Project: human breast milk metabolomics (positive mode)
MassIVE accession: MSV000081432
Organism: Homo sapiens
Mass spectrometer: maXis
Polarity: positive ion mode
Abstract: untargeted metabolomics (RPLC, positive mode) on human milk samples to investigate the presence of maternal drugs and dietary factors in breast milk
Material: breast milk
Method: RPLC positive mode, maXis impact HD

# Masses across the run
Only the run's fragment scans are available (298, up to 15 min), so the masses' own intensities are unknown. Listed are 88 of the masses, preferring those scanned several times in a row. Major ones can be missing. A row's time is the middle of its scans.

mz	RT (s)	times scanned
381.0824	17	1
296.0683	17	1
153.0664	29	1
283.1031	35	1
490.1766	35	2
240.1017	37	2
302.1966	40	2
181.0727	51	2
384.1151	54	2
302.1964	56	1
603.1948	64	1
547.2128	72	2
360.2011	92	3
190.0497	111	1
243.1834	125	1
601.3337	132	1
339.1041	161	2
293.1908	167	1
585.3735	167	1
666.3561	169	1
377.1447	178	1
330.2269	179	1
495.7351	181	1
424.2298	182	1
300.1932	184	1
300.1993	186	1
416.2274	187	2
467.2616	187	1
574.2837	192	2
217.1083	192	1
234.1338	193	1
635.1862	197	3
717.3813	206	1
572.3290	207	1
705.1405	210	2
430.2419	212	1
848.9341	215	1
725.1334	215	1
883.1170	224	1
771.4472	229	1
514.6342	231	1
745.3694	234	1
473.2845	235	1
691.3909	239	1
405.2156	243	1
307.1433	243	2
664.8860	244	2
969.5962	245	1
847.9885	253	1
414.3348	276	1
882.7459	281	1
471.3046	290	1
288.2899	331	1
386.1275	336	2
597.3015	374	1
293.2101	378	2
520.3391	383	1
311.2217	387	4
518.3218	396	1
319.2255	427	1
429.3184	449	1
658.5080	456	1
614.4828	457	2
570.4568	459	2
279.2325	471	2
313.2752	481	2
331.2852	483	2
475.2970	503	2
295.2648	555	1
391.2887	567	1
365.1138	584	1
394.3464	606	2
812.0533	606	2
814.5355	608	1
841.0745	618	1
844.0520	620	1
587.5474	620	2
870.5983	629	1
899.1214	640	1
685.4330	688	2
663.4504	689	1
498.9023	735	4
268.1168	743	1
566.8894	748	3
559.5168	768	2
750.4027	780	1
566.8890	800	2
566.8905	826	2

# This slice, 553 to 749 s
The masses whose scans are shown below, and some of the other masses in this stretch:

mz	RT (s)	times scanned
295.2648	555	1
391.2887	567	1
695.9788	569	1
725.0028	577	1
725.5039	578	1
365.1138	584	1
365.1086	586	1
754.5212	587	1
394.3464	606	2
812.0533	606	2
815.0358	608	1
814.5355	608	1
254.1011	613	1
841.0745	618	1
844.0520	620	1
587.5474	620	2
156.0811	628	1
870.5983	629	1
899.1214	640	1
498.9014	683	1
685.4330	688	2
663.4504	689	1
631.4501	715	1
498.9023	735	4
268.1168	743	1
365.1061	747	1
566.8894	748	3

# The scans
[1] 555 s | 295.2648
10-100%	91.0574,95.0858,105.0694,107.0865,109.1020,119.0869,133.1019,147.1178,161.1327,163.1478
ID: Likely formula C19H34O2 ([M+H]+, ion C19H35O2+). Estimated probability 0.76. Likely class: Fatty Acyls. A better scan would help confirm this.
Annotated peaks:
95.0858 C7H11+
105.0694 C8H9+
107.0865 C8H11+
109.1020 C8H13+
119.0869 C9H11+
133.1019 C10H13+
147.1178 C11H15+
161.1327 C12H17+
163.1478 C12H19+

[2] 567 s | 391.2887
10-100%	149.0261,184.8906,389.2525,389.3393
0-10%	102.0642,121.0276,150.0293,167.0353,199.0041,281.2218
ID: Composition C24H39O4+; not identified further. A better scan would help confirm this. Some main peaks are unassigned, so the spectrum may be mixed.

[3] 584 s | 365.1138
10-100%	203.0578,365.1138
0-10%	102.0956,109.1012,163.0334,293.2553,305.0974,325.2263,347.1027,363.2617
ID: Ion formula probably C20H17N2O5+.

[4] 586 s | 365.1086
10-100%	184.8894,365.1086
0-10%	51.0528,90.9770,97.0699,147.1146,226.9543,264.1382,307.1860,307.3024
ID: Ion formula probably C12H22NaO11+. A better scan would help confirm this.

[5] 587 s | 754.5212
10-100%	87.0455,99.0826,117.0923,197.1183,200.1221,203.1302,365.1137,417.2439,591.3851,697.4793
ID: Low-mass fragments fit 87.0455 C4H7O2+.

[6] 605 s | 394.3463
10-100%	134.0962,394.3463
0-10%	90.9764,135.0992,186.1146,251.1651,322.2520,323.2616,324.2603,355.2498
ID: Likely formula C28H43N ([M+H]+, ion C28H44N+). Estimated probability 0.98. Likely class: Benzene and substituted derivatives.
Annotated peaks:
134.0962 C9H12N+
322.2520 C23H32N+
394.3463 C28H44N+ (precursor)

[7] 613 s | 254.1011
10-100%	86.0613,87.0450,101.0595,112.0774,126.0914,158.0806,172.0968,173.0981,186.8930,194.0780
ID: [M+Na]+ of C10H17NO5; best candidate, uncertain: 2-[acetyl(2-acetyloxyethyl)amino]ethyl acetate, CC(=O)OCCN(CCOC(C)=O)C(C)=O. A better scan would help confirm this. Estimated probability 0.55.
Annotated peaks:
86.0613 C4H8NO+
87.0450 C4H7O2+
101.0595 C5H9O2+
112.0774 C6H10NO+
126.0914 C7H12NO+
172.0968 C8H14NO3+
194.0780 C8H13NNaO3+
Ranked candidates for C10H17NO5 [M+Na]+:
2-[acetyl(2-acetyloxyethyl)amino]ethyl acetate, CC(=O)OCCN(CCOC(C)=O)C(C)=O, p=0.55
not listed, p=0.45

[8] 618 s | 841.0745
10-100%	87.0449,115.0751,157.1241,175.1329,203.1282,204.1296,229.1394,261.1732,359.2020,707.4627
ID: Low-mass fragments fit 157.1241 C9H17O2+, 87.0449 C4H7O2+.

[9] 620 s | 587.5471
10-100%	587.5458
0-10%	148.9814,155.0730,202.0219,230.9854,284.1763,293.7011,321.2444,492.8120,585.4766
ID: Composition C36H72N2NaO2+; not identified further. Another ion of the same compound would help confirm this.

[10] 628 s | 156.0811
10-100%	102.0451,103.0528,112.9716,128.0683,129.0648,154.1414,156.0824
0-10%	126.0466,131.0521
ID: Ion formula probably C11H10N+.

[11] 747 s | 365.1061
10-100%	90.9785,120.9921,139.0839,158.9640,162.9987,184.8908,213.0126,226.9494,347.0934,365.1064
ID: Losses from the precursor: H2O to 347.0934.

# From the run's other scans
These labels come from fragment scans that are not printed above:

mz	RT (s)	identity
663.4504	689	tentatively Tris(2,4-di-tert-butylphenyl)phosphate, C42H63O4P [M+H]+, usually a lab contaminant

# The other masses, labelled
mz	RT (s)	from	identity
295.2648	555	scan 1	probably C19H34O2 [M+H]+
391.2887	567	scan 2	probably C24H39O4+ (the spectrum may be mixed)
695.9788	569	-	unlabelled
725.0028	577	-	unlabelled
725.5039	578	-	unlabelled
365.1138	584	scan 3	tentatively C20H17N2O5+
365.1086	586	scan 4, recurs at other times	tentatively C12H22NaO11+ (perhaps background, or a peak's tail)
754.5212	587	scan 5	unlabelled
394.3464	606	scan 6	probably C28H43N [M+H]+
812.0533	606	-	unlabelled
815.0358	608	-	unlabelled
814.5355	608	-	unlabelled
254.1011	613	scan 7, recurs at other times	tentatively 2-[acetyl(2-acetyloxyethyl)amino]ethyl acetate, C10H17NO5 [M+Na]+, usually a lab contaminant (perhaps background, or a peak's tail)
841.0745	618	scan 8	unlabelled
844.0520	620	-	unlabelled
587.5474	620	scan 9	probably C36H72N2NaO2+
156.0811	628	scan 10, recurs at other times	tentatively C11H10N+ (perhaps background, or a peak's tail)
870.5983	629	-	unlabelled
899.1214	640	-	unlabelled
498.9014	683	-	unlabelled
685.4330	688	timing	probably [M+Na]+ of the molecule that gives 663.4504 (tentatively Tris(2,4-di-tert-butylphenyl)phosphate), usually a lab contaminant
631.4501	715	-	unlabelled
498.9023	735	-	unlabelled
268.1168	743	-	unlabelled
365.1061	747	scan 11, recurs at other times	unlabelled (perhaps background, or a peak's tail)
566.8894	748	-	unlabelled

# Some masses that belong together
- At 689 s, 2 masses probably come from one molecule, tentatively Tris(2,4-di-tert-butylphenyl)phosphate (C42H63O4P), usually a lab contaminant: 663.4504 [M+H]+ and 685.4330 [M+Na]+.